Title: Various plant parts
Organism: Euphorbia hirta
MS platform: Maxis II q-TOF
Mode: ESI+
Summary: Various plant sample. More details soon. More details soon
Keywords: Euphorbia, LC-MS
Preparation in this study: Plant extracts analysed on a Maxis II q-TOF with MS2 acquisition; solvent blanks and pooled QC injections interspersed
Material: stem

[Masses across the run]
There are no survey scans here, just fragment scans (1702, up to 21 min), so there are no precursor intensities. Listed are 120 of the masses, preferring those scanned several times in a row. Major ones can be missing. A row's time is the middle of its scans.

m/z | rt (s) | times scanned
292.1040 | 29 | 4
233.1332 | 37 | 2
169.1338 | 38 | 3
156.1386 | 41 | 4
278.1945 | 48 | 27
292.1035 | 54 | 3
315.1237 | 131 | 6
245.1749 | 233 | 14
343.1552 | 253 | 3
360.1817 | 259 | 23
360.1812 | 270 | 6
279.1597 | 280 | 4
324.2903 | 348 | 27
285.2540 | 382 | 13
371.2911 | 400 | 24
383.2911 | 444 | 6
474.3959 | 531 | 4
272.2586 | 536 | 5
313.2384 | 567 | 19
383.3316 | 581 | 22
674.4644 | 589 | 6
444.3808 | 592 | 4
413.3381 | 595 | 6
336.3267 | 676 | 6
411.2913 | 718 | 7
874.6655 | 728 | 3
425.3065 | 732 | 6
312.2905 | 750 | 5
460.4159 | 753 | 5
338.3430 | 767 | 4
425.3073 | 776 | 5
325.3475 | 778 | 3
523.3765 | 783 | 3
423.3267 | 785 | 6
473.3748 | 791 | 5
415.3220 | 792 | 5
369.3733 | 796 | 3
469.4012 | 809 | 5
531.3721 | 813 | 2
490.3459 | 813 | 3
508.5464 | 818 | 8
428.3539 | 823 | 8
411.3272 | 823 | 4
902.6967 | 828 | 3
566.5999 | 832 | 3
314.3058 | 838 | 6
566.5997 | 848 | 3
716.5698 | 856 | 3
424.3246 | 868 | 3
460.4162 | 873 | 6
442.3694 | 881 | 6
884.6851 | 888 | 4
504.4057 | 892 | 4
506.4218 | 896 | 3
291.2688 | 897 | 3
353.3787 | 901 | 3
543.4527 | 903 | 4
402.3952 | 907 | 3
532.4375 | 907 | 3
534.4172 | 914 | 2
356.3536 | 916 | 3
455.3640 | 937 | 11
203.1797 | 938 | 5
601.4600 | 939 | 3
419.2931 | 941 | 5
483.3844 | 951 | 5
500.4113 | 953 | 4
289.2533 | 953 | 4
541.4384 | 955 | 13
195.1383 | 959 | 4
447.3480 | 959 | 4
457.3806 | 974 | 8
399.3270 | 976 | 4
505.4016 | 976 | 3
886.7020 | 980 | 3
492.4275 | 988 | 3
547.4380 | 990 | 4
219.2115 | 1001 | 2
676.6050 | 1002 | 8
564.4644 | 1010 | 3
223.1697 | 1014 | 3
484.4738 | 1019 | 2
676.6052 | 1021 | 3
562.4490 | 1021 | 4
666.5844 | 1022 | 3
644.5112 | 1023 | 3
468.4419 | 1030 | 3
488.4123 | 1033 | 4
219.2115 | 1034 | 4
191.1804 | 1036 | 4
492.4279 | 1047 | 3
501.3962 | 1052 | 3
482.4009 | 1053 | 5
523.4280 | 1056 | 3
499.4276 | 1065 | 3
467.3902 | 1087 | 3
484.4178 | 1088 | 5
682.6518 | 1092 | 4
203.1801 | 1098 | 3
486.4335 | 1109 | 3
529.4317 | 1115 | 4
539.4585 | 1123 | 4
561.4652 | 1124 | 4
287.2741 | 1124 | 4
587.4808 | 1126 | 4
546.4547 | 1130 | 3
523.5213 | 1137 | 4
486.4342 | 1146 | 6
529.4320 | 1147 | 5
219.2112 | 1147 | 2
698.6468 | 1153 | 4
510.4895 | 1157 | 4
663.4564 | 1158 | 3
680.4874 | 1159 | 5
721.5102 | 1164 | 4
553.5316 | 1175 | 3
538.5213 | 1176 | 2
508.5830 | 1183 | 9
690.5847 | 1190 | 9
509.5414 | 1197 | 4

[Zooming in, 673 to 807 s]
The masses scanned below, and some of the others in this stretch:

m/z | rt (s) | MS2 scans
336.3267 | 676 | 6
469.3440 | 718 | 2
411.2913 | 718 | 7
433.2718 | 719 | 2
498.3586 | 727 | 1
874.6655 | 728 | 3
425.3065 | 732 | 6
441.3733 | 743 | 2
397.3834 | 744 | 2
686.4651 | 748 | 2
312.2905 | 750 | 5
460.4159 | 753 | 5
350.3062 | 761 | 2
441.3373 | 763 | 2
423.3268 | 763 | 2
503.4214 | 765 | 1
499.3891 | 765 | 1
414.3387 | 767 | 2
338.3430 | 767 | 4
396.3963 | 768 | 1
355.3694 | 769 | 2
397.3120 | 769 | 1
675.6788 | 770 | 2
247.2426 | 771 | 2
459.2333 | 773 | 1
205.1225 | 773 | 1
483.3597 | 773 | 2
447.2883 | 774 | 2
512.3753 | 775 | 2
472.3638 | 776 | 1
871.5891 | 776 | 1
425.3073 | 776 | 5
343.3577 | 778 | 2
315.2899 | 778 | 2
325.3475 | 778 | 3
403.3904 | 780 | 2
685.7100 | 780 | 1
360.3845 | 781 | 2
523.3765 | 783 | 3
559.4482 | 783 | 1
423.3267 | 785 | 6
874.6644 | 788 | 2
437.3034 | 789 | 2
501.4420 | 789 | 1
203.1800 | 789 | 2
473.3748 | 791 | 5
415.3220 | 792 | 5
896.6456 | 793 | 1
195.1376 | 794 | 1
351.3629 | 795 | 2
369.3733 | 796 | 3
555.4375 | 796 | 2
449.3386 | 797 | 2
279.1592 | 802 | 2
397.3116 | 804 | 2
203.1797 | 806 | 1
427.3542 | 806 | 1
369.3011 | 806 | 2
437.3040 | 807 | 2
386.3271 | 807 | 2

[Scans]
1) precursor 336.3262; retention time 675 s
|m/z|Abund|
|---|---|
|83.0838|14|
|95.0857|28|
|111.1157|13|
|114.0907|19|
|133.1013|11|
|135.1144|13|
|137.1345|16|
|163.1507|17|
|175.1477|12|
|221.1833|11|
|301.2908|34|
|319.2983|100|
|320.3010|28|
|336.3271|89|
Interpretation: Tentatively the lipid FA 22:2 amide (C22H41NO, [M+H]+).
Peak formulas, by exact mass: 95.0857 = C7H11+ | 111.1157 = C8H15+ | 114.0907 = C6H12NO+ | 133.1013 = C10H13+ | 175.1477 = C13H19+ | 319.2983 = C22H39O+ loss of NH3 | 336.3271 = C22H42NO+ precursor

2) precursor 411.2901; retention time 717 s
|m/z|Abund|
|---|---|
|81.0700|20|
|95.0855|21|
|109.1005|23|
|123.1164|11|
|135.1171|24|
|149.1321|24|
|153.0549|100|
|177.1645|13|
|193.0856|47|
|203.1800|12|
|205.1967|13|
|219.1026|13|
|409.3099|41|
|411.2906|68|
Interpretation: Tentative composition C27H39O3+.
Peak formulas, by exact mass: 81.0700 = C6H9+ | 95.0855 = C7H11+ | 109.1005 = C8H13+ | 123.1164 = C9H15+ | 135.1171 = C10H15+ | 153.0549 = C8H9O3+ | 177.1645 = C13H21+ | 193.0856 = C11H13O3+ | 203.1800 = C15H23+ | 411.2906 = C27H39O3+ precursor

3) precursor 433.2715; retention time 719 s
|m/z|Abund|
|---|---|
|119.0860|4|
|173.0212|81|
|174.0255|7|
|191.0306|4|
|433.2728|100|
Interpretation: Tentative composition C27H38NaO3+. Another ion of the same compound would help confirm this.
Peak formulas, by exact mass: 119.0860 = C9H11+ | 173.0212 = C8H6NaO3+ | 433.2728 = C27H38NaO3+ precursor

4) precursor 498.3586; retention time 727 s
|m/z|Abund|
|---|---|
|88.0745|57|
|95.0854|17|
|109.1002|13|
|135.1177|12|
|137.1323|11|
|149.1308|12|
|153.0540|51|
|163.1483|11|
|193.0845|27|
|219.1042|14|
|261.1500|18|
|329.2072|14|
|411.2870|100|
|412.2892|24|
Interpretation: Small ions: 163.1483 C12H19+, 137.1323 C10H17+, 95.0854 C7H11+, 88.0745 C4H10NO+.

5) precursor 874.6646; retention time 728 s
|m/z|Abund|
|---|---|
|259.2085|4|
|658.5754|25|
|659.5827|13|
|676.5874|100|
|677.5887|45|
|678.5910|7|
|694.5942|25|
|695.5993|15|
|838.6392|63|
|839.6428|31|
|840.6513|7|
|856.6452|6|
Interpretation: Losses from the precursor: 2 H2O to 838.6392, C6H12O6 to 694.5942.

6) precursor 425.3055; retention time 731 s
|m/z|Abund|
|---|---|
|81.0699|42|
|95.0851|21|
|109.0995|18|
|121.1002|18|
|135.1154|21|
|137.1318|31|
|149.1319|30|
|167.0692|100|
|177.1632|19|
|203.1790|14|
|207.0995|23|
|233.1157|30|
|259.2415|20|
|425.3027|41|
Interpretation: Ion formula C28H41O3+; adduct and structure open. Likely class: Prenol lipids.
Peak formulas, by exact mass: 81.0699 = C6H9+ | 95.0851 = C7H11+ | 121.1002 = C9H13+ | 135.1154 = C10H15+ | 137.1318 = C10H17+ | 167.0692 = C9H11O3+ | 177.1632 = C13H21+ | 203.1790 = C15H23+ | 207.0995 = C12H15O3+ | 233.1157 = C14H17O3+ loss of C14H24 | 259.2415 = C19H31+ loss of C9H10O3 | 425.3027 = C28H41O3+ precursor
Ranked candidates for C28H40O3 [M+H]+: COC1=CC(=O)C(C)=C(CC=C(C)CCC=C(C)CCC=C(C)CCC=C(C)C)C1=O (0.26) | something else (0.74)

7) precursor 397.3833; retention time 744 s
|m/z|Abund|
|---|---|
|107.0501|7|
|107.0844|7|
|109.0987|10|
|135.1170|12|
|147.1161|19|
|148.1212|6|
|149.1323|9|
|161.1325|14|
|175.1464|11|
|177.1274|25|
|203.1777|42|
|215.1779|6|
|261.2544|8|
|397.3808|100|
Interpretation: Tentative composition C29H49+.
Peak formulas, by exact mass: 107.0844 = C8H11+ | 135.1170 = C10H15+ | 147.1161 = C11H15+ | 161.1325 = C12H17+ | 175.1464 = C13H19+ | 203.1777 = C15H23+ loss of C14H26 | 215.1779 = C16H23+ loss of C13H26 | 397.3808 = C29H49+ precursor
Ranked candidates for C29H48 [M+H]+: C=C(CCC(C)C1CCC2C3CC=C4CC(C)CCC4(C)C3CCC12C)C(C)C (0.11) | C=C(C)C(CC)CCC(C)C1CCC2C3CC=C4CCCCC4(C)C3CCC12C (0.08) | CC(C)CCCC(C)C1CCC23C4CC=C5CC(C)CCC5(C)C4CCC2(C)C13 (0.06) | C=C(CCC(C)C1CCC2C3CC=C4C(C)CCCC4C3(C)CCC12C)C(C)C (0.06) | CC(CCC1(C(C)C)CC1)C1CCC2C3CC=C4CCCCC4(C)C3CCC12C (0.04) | something else (0.65)

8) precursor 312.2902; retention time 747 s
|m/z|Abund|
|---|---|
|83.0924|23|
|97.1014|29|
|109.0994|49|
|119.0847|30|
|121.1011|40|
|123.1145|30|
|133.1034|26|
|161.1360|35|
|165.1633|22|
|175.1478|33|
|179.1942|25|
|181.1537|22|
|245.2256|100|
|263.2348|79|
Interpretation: Ion formula C19H38NO2+; adduct and structure open.

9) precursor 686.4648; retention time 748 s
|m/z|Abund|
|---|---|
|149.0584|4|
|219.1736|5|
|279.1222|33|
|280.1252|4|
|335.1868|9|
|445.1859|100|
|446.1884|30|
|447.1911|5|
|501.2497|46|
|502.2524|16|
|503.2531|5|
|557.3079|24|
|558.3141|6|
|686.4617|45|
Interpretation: C40H64NO8+; most likely C40H60O8 as [M+NH4]+. No structure assigned.
Peak formulas, by exact mass: 149.0584 = C9H9O2+ | 219.1736 = C15H23O+ | 279.1222 = C15H19O5+ | 445.1859 = C24H29O8+ | 501.2497 = C28H37O8+ loss of C12H27N | 557.3079 = C32H45O8+ loss of C8H19N | 686.4617 = C40H64NO8+ precursor
Ranked candidates for C40H60O8 [M+NH4]+: CC(C)(C)c1cc(CCC(=O)OCC2(COC(=O)CCc3cc(C(C)(C)C)c(O)c(C(C)(C)C)c3)COCOC2)cc(C(C)(C)C)c1O (in silico) (0.15) | CC(COC=O)(COC(=O)CCc1cc(C(C)(C)C)c(O)c(C(C)(C)C)c1)COC(=O)CCc1cc(C(C)(C)C)c(O)c(C(C)(C)C)c1 (0.11) | something else (0.74)

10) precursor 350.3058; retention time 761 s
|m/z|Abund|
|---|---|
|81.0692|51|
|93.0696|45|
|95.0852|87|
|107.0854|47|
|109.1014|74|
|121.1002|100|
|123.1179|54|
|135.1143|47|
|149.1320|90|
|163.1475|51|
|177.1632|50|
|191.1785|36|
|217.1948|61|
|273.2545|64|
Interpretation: C22H40NO2+; most likely C22H36O2 as [M+NH4]+. No structure assigned. Likely class: Prenol lipids.
Peak formulas, by exact mass: 81.0692 = C6H9+ | 93.0696 = C7H9+ | 95.0852 = C7H11+ | 107.0854 = C8H11+ | 109.1014 = C8H13+ | 121.1002 = C9H13+ | 163.1475 = C12H19+ loss of C10H21NO2 | 177.1632 = C13H21+ loss of C9H19NO2 | 191.1785 = C14H23+ loss of C8H17NO2 | 217.1948 = C16H25+ loss of C6H15NO2

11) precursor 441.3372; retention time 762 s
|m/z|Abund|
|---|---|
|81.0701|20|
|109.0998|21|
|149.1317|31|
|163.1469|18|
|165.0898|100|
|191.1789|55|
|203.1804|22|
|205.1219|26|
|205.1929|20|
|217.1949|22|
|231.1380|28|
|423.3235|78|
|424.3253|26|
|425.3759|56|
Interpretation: C29H45O3+; most likely C29H44O3 as [M+H]+. No structure assigned. Likely class: Prenol lipids.
Peak formulas, by exact mass: 81.0701 = C6H9+ | 109.0998 = C8H13+ | 163.1469 = C12H19+ | 165.0898 = C10H13O2+ | 191.1789 = C14H23+ | 205.1219 = C13H17O2+ | 205.1929 = C15H25+ | 217.1949 = C16H25+ | 231.1380 = C15H19O2+ | 423.3235 = C29H43O2+ loss of H2O
Ranked candidates for C29H44O3 [M+H]+: Vatiquinone, CC(C)=CCCC(C)=CCCC(C)=CCCC(C)(O)CCC1=C(C)C(=O)C(C)=C(C)C1=O (0.25) | 13'-hydroxy-alpha-tocotrienol, CC(=CCCC(C)=CCCC(C)=CCCC1(C)CCc2c(C)c(O)c(C)c(C)c2O1)CO (0.06) | something else (0.69)

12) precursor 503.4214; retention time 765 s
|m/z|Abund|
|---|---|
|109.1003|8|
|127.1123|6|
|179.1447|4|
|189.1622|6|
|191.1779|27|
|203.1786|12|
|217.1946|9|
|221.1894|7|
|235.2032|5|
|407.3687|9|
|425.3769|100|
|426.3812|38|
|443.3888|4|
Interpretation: Formula candidates: C31H55N2O3+, score 0.67. The first would be C31H54N2O3 as [M+H]+. Assuming C31H55N2O3+: assigned product ions: 443.3888 C30H51O2+, 425.3769 C30H49O+, 407.3687 C30H47+, 235.2032 C16H27O+, 221.1894 C15H25O+, 217.1946 C16H25+, 203.1786 C15H23+, 191.1779 C14H23+, 189.1622 C14H21+, 127.1123 C8H15O+, 109.1003 C8H13+.

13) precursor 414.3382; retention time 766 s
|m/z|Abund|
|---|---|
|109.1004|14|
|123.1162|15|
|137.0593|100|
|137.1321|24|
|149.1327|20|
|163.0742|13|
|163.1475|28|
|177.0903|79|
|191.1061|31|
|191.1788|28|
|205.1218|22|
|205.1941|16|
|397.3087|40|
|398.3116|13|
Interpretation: Ion formula C27H44NO2+; adduct and structure open. Likely class: Prenol lipids.
Peak formulas, by exact mass: 109.1004 = C8H13+ | 123.1162 = C9H15+ | 137.0593 = C8H9O2+ | 137.1321 = C10H17+ | 163.0742 = C10H11O2+ | 163.1475 = C12H19+ | 177.0903 = C11H13O2+ | 191.1061 = C12H15O2+ | 191.1788 = C14H23+ | 205.1218 = C13H17O2+ | 205.1941 = C15H25+ | 397.3087 = C27H41O2+ loss of NH3

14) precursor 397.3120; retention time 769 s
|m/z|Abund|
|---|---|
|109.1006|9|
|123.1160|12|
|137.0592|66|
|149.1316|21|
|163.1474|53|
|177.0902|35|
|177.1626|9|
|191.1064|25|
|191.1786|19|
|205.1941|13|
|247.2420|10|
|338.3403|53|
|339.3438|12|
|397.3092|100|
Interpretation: [M+H]+ of C27H40O2; probably delta-Tocotrienol, CC(C)=CCCC(C)=CCCC(C)=CCCC1(C)CCc2cc(O)cc(C)c2O1 or a near isomer. Likely class: Prenol lipids.
Peak formulas, by exact mass: 109.1006 = C8H13+ | 123.1160 = C9H15+ | 137.0592 = C8H9O2+ | 163.1474 = C12H19+ | 177.0902 = C11H13O2+ | 177.1626 = C13H21+ | 191.1064 = C12H15O2+ | 191.1786 = C14H23+ | 205.1941 = C15H25+ loss of C12H16O2 | 247.2420 = C18H31+ loss of C9H10O2 | 397.3092 = C27H41O2+ precursor
Ranked candidates for C27H40O2 [M+H]+: delta-Tocotrienol, CC(C)=CCCC(C)=CCCC(C)=CCCC1(C)CCc2cc(O)cc(C)c2O1 (0.14) | something else (0.86)

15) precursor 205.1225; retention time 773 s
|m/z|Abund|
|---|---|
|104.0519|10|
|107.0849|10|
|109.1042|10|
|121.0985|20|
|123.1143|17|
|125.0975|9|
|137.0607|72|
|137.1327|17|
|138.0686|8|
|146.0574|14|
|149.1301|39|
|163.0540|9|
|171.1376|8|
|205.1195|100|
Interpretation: Small ions: 107.0849 C8H11+.

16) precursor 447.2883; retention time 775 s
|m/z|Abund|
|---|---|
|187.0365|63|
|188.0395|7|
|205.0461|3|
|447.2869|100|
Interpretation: C28H40NaO3+; most likely C28H40O3 as [M+Na]+. No structure assigned.
Peak formulas, by exact mass: 187.0365 = C9H8NaO3+ | 447.2869 = C28H40NaO3+ precursor

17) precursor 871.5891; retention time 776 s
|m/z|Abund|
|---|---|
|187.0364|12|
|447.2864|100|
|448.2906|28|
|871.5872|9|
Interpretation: Comes out with scan 16, and together they fit one molecule, C28H40O3, as [M+Na]+ there and [2M+Na]+ here. That would make the ion C56H80NaO6+.
Peak formulas, by exact mass: 187.0364 = C9H8NaO3+ | 871.5872 = C56H80NaO6+ precursor

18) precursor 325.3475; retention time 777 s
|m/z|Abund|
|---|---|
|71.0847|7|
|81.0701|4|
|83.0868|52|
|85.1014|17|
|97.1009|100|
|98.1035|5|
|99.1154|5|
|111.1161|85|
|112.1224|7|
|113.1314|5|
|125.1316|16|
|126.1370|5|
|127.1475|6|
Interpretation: Ion formula C22H45O+; adduct and structure open. Likely class: Fatty Acyls.
Peak formulas, by exact mass: 71.0847 = C5H11+ | 81.0701 = C6H9+ | 85.1014 = C6H13+ | 97.1009 = C7H13+ | 99.1154 = C7H15+ | 111.1161 = C8H15+ | 113.1314 = C8H17+ | 125.1316 = C9H17+ | 127.1475 = C9H19+ loss of C13H26O

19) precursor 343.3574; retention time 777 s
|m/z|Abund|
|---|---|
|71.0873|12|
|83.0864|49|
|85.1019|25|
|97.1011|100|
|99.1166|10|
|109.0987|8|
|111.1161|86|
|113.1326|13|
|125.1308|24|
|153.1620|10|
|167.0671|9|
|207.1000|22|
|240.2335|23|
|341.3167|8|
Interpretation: C22H47O2+; most likely C22H46O2 as [M+H]+. No structure assigned. Likely class: Fatty Acyls.
Peak formulas, by exact mass: 83.0864 = C6H11+ | 85.1019 = C6H13+ | 97.1011 = C7H13+ | 99.1166 = C7H15+ | 111.1161 = C8H15+ | 113.1326 = C8H17+

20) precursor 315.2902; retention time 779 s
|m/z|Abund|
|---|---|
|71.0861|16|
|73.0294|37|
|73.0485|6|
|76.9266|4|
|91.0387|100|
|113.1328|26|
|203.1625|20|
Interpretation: C19H39O3+; most likely C19H38O3 as [M+H]+. No structure assigned. Likely class: Fatty Acyls.
Peak formulas, by exact mass: 71.0861 = C5H11+ | 91.0387 = C3H7O3+ | 113.1328 = C8H17+ | 203.1625 = C11H23O3+ loss of C8H16
Ranked candidates for C19H38O3 [M+H]+: 2-ethylhexyl 3-(2-ethylhexoxy)propanoate, CCCCC(CC)COCCC(=O)OCC(CC)CCCC (0.10) | something else (0.90)

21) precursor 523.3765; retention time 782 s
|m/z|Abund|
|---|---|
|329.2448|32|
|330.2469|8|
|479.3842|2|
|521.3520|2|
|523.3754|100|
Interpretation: C32H52NaO4+; most likely C32H52O4 as [M+Na]+. No structure assigned. Likely class: Fatty Acyls.
Peak formulas, by exact mass: 479.3842 = C31H52NaO2+ loss of CO2 | 523.3754 = C32H52NaO4+ precursor

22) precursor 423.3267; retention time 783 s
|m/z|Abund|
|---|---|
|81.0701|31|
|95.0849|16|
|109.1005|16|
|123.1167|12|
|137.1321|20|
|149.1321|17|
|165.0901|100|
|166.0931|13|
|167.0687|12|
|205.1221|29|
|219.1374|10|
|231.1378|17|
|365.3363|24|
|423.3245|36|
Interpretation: Ion formula C29H43O2+; adduct and structure open. Likely class: Prenol lipids.
Peak formulas, by exact mass: 81.0701 = C6H9+ | 95.0849 = C7H11+ | 109.1005 = C8H13+ | 123.1167 = C9H15+ | 137.1321 = C10H17+ | 165.0901 = C10H13O2+ | 205.1221 = C13H17O2+ | 219.1374 = C14H19O2+ | 231.1378 = C15H19O2+ loss of C14H24 | 423.3245 = C29H43O2+ precursor

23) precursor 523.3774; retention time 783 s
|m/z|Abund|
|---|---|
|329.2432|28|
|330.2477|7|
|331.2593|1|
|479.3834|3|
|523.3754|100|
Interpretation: C32H52NaO4+; most likely C32H52O4 as [M+Na]+. No structure assigned. Likely class: Fatty Acyls.
Peak formulas, by exact mass: 329.2432 = C20H34NaO2+ loss of C12H18O2 | 331.2593 = C20H36NaO2+ loss of C12H16O2 | 479.3834 = C31H52NaO2+ loss of CO2 | 523.3754 = C32H52NaO4+ precursor

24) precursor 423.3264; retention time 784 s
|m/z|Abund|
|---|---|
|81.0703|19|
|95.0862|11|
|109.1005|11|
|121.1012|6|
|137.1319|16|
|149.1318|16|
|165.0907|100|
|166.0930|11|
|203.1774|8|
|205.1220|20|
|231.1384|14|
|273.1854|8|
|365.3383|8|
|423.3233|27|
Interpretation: Ion formula C29H43O2+; adduct and structure open. Likely class: Prenol lipids.
Peak formulas, by exact mass: 81.0703 = C6H9+ | 95.0862 = C7H11+ | 109.1005 = C8H13+ | 121.1012 = C9H13+ | 137.1319 = C10H17+ | 165.0907 = C10H13O2+ | 203.1774 = C15H23+ | 205.1220 = C13H17O2+ | 231.1384 = C15H19O2+ loss of C14H24 | 273.1854 = C18H25O2+ loss of C11H18 | 423.3233 = C29H43O2+ precursor

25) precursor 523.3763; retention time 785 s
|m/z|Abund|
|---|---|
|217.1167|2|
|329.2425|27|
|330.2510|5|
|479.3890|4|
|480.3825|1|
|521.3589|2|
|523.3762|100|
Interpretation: C32H52NaO4+; most likely C32H52O4 as [M+Na]+. No structure assigned. Likely class: Fatty Acyls.
Peak formulas, by exact mass: 329.2425 = C20H34NaO2+ loss of C12H18O2 | 523.3762 = C32H52NaO4+ precursor

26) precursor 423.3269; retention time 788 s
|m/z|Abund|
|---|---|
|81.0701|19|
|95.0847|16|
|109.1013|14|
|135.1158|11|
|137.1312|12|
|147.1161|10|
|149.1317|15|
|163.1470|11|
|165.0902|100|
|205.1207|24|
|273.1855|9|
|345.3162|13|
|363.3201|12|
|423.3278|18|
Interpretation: Ion formula C29H43O2+; adduct and structure open. Likely class: Prenol lipids.
Peak formulas, by exact mass: 81.0701 = C6H9+ | 95.0847 = C7H11+ | 109.1013 = C8H13+ | 135.1158 = C10H15+ | 137.1312 = C10H17+ | 147.1161 = C11H15+ | 163.1470 = C12H19+ | 165.0902 = C10H13O2+ | 205.1207 = C13H17O2+ | 273.1855 = C18H25O2+ loss of C11H18 | 423.3278 = C29H43O2+ precursor

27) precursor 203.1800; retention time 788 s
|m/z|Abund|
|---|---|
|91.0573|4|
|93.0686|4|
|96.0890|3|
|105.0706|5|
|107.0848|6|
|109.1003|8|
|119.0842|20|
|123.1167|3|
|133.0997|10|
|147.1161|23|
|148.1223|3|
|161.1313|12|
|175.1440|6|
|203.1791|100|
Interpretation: Ion formula C15H23+; adduct and structure open.
Peak formulas, by exact mass: 93.0686 = C7H9+ loss of C8H14 | 105.0706 = C8H9+ loss of C7H14 | 107.0848 = C8H11+ loss of C7H12 | 109.1003 = C8H13+ loss of C7H10 | 119.0842 = C9H11+ loss of C6H12 | 123.1167 = C9H15+ loss of C6H8 | 133.0997 = C10H13+ loss of C5H10 | 147.1161 = C11H15+ loss of C4H8 | 161.1313 = C12H17+ loss of C3H6 | 203.1791 = C15H23+ precursor

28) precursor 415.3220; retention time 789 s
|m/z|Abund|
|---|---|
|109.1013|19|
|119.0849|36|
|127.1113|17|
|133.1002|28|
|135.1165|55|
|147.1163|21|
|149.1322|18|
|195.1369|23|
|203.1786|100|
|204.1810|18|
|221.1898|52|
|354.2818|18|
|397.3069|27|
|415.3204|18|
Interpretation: Ion formula C27H43O3+; adduct and structure open.
Peak formulas, by exact mass: 109.1013 = C8H13+ | 119.0849 = C9H11+ | 127.1113 = C8H15O+ | 133.1002 = C10H13+ | 135.1165 = C10H15+ | 147.1163 = C11H15+ | 195.1369 = C12H19O2+ | 203.1786 = C15H23+ | 221.1898 = C15H25O+ loss of C12H18O2 | 397.3069 = C27H41O2+ loss of H2O | 415.3204 = C27H43O3+ precursor

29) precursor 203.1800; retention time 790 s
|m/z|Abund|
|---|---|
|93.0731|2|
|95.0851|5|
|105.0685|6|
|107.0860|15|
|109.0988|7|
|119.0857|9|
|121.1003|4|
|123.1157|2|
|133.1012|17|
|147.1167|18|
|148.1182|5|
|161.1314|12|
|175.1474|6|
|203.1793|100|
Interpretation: Ion formula C15H23+; adduct and structure open.
Peak formulas, by exact mass: 95.0851 = C7H11+ loss of C8H12 | 105.0685 = C8H9+ loss of C7H14 | 107.0860 = C8H11+ loss of C7H12 | 119.0857 = C9H11+ loss of C6H12 | 121.1003 = C9H13+ loss of C6H10 | 123.1157 = C9H15+ loss of C6H8 | 133.1012 = C10H13+ loss of C5H10 | 147.1167 = C11H15+ loss of C4H8 | 161.1314 = C12H17+ loss of C3H6 | 175.1474 = C13H19+ loss of C2H4 | 203.1793 = C15H23+ precursor

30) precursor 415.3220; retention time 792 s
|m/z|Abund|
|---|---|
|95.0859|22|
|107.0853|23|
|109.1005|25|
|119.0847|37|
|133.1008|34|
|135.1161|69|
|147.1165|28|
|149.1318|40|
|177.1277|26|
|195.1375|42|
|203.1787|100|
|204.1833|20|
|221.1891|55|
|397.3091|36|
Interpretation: Ion formula C27H43O3+; adduct and structure open.
Peak formulas, by exact mass: 95.0859 = C7H11+ | 107.0853 = C8H11+ | 109.1005 = C8H13+ | 119.0847 = C9H11+ | 133.1008 = C10H13+ | 135.1161 = C10H15+ | 147.1165 = C11H15+ | 177.1277 = C12H17O+ | 195.1375 = C12H19O2+ | 203.1787 = C15H23+ | 221.1891 = C15H25O+ loss of C12H18O2 | 397.3091 = C27H41O2+ loss of H2O

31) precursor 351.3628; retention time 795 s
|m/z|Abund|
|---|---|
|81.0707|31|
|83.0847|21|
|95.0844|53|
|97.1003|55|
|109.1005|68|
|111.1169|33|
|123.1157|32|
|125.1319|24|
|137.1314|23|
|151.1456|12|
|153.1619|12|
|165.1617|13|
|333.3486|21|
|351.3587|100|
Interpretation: Ion formula C24H47O+; adduct and structure open.
Peak formulas, by exact mass: 81.0707 = C6H9+ | 83.0847 = C6H11+ | 95.0844 = C7H11+ | 97.1003 = C7H13+ | 109.1005 = C8H13+ | 111.1169 = C8H15+ | 123.1157 = C9H15+ | 125.1319 = C9H17+ | 137.1314 = C10H17+ | 333.3486 = C24H45+ loss of H2O | 351.3587 = C24H47O+ precursor

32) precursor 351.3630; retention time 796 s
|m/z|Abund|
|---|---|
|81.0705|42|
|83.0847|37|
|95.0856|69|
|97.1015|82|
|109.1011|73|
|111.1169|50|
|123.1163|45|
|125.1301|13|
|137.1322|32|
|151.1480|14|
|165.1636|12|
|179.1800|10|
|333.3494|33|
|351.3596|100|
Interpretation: Ion formula C24H47O+; adduct and structure open.
Peak formulas, by exact mass: 81.0705 = C6H9+ | 83.0847 = C6H11+ | 95.0856 = C7H11+ | 97.1015 = C7H13+ | 109.1011 = C8H13+ | 111.1169 = C8H15+ | 123.1163 = C9H15+ | 137.1322 = C10H17+ | 151.1480 = C11H19+ | 165.1636 = C12H21+ loss of C12H26O | 179.1800 = C13H23+ loss of C11H24O | 333.3494 = C24H45+ loss of H2O | 351.3596 = C24H47O+ precursor

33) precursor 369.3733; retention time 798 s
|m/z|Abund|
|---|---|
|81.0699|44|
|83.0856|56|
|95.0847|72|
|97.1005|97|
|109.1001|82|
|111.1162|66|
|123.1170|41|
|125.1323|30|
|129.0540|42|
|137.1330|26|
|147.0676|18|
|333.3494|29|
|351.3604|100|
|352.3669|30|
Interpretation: C24H49O2+; most likely C24H48O2 as [M+H]+. No structure assigned. Likely class: Fatty Acyls.
Peak formulas, by exact mass: 81.0699 = C6H9+ | 83.0856 = C6H11+ | 95.0847 = C7H11+ | 97.1005 = C7H13+ | 109.1001 = C8H13+ | 111.1162 = C8H15+ | 123.1170 = C9H15+ | 125.1323 = C9H17+ | 137.1330 = C10H17+ | 333.3494 = C24H45+ loss of 2 H2O | 351.3604 = C24H47O+ loss of H2O

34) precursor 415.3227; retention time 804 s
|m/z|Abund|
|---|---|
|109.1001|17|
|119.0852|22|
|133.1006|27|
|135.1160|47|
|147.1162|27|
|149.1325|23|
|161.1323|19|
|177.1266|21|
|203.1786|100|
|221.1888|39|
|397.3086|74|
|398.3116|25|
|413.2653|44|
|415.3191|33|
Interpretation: Ion formula C27H43O3+; adduct and structure open.
Peak formulas, by exact mass: 109.1001 = C8H13+ | 119.0852 = C9H11+ | 133.1006 = C10H13+ | 135.1160 = C10H15+ | 147.1162 = C11H15+ | 161.1323 = C12H17+ | 177.1266 = C12H17O+ | 203.1786 = C15H23+ | 221.1888 = C15H25O+ loss of C12H18O2 | 397.3086 = C27H41O2+ loss of H2O | 415.3191 = C27H43O3+ precursor

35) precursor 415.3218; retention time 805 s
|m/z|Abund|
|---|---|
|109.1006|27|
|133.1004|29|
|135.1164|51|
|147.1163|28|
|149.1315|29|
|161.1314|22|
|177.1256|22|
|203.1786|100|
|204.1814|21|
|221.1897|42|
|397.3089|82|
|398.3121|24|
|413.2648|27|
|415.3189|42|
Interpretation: Ion formula C27H43O3+; adduct and structure open.
Peak formulas, by exact mass: 109.1006 = C8H13+ | 133.1004 = C10H13+ | 135.1164 = C10H15+ | 147.1163 = C11H15+ | 161.1314 = C12H17+ | 177.1256 = C12H17O+ | 203.1786 = C15H23+ | 221.1897 = C15H25O+ loss of C12H18O2 | 397.3089 = C27H41O2+ loss of H2O | 415.3189 = C27H43O3+ precursor

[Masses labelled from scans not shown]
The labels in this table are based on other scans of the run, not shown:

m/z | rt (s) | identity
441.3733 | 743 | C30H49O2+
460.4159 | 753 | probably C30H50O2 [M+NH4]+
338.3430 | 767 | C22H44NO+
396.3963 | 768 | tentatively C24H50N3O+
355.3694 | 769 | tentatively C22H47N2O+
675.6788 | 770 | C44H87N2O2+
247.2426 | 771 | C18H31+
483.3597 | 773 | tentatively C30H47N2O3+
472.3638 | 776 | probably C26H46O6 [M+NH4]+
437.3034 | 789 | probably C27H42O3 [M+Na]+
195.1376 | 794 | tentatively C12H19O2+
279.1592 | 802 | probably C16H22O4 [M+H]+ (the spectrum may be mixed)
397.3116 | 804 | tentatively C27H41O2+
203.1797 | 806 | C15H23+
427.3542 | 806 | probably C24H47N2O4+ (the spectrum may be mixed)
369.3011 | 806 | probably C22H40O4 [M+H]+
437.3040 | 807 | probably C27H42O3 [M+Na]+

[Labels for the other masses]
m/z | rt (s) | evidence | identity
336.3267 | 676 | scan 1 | tentatively FA 22:2 amide, C22H41NO [M+H]+, usually a lab contaminant
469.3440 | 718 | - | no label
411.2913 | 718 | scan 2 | tentatively C27H39O3+
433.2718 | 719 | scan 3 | tentatively C27H38NaO3+
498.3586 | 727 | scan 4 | no label
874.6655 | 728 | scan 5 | no label
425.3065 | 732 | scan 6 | C28H41O3+
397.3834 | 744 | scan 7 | tentatively C29H49+
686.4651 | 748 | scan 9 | probably C40H60O8 [M+NH4]+
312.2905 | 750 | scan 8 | probably C19H38NO2+
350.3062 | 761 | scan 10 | probably C22H36O2 [M+NH4]+
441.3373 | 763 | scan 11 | probably C29H44O3 [M+H]+
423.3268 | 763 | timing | probably [M+H-H2O]+ of the molecule that gives 441.3373 (C29H44O3)
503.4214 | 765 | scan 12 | no label
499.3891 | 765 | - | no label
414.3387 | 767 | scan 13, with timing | probably [M+NH4]+ of the molecule that gives 397.3120 (likely delta-Tocotrienol or an isomer)
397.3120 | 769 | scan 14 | likely delta-Tocotrienol or an isomer, C27H40O2 [M+H]+
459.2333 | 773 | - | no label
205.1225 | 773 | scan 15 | no label
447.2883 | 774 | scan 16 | probably C28H40O3 [M+Na]+
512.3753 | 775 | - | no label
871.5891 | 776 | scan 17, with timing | probably [2M+Na]+ of the molecule that gives 447.2883 (C28H40O3)
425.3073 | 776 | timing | probably [M+H]+ of the molecule that gives 447.2883 (C28H40O3)
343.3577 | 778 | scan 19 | probably C22H46O2 [M+H]+
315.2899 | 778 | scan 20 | probably C19H38O3 [M+H]+
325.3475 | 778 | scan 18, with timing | probably [M+H-H2O]+ of the molecule that gives 343.3577 (C22H46O2)
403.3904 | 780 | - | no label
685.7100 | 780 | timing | probably [2M+H]+ of the molecule that gives 343.3577 (C22H46O2)
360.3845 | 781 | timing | probably [M+NH4]+ of the molecule that gives 343.3577 (C22H46O2)
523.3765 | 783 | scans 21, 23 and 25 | probably C32H52O4 [M+Na]+
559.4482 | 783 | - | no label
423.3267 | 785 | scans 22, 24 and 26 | C29H43O2+
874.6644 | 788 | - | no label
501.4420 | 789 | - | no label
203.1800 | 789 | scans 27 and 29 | C15H23+
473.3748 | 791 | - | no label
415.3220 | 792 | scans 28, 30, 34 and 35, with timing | probably [M+H]+ of the molecule that gives 437.3034 (C27H42O3)
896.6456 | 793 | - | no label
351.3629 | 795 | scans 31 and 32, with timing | probably [M+H-H2O]+ of the molecule that gives 369.3733 (C24H48O2)
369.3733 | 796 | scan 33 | probably C24H48O2 [M+H]+
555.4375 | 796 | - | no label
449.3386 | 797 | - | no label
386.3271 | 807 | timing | probably [M+NH4]+ of the molecule that gives 369.3011 (C22H40O4)

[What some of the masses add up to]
- At 763 s, 2 masses probably come from one molecule, C29H44O3: 441.3373 [M+H]+ and 423.3268 [M+H-H2O]+.
- At 769 s, 2 masses probably come from one molecule, likely delta-Tocotrienol or an isomer (C27H40O2): 397.3120 [M+H]+ and 414.3387 [M+NH4]+.
- At 774 s, 3 masses probably come from one molecule, C28H40O3: 447.2883 [M+Na]+, 425.3073 [M+H]+ and 871.5891 [2M+Na]+.
- At 778 s, 4 masses probably come from one molecule, C22H46O2: 343.3577 [M+H]+, 360.3845 [M+NH4]+, 325.3475 [M+H-H2O]+ and 685.7100 [2M+H]+.
- At 789 s, 2 masses probably come from one molecule, C27H42O3: 437.3034 [M+Na]+ and 415.3220 [M+H]+.
- At 796 s, 2 masses probably come from one molecule, C24H48O2: 369.3733 [M+H]+ and 351.3629 [M+H-H2O]+.
- At 806 s, 2 masses probably come from one molecule, C22H40O4: 369.3011 [M+H]+ and 386.3271 [M+NH4]+.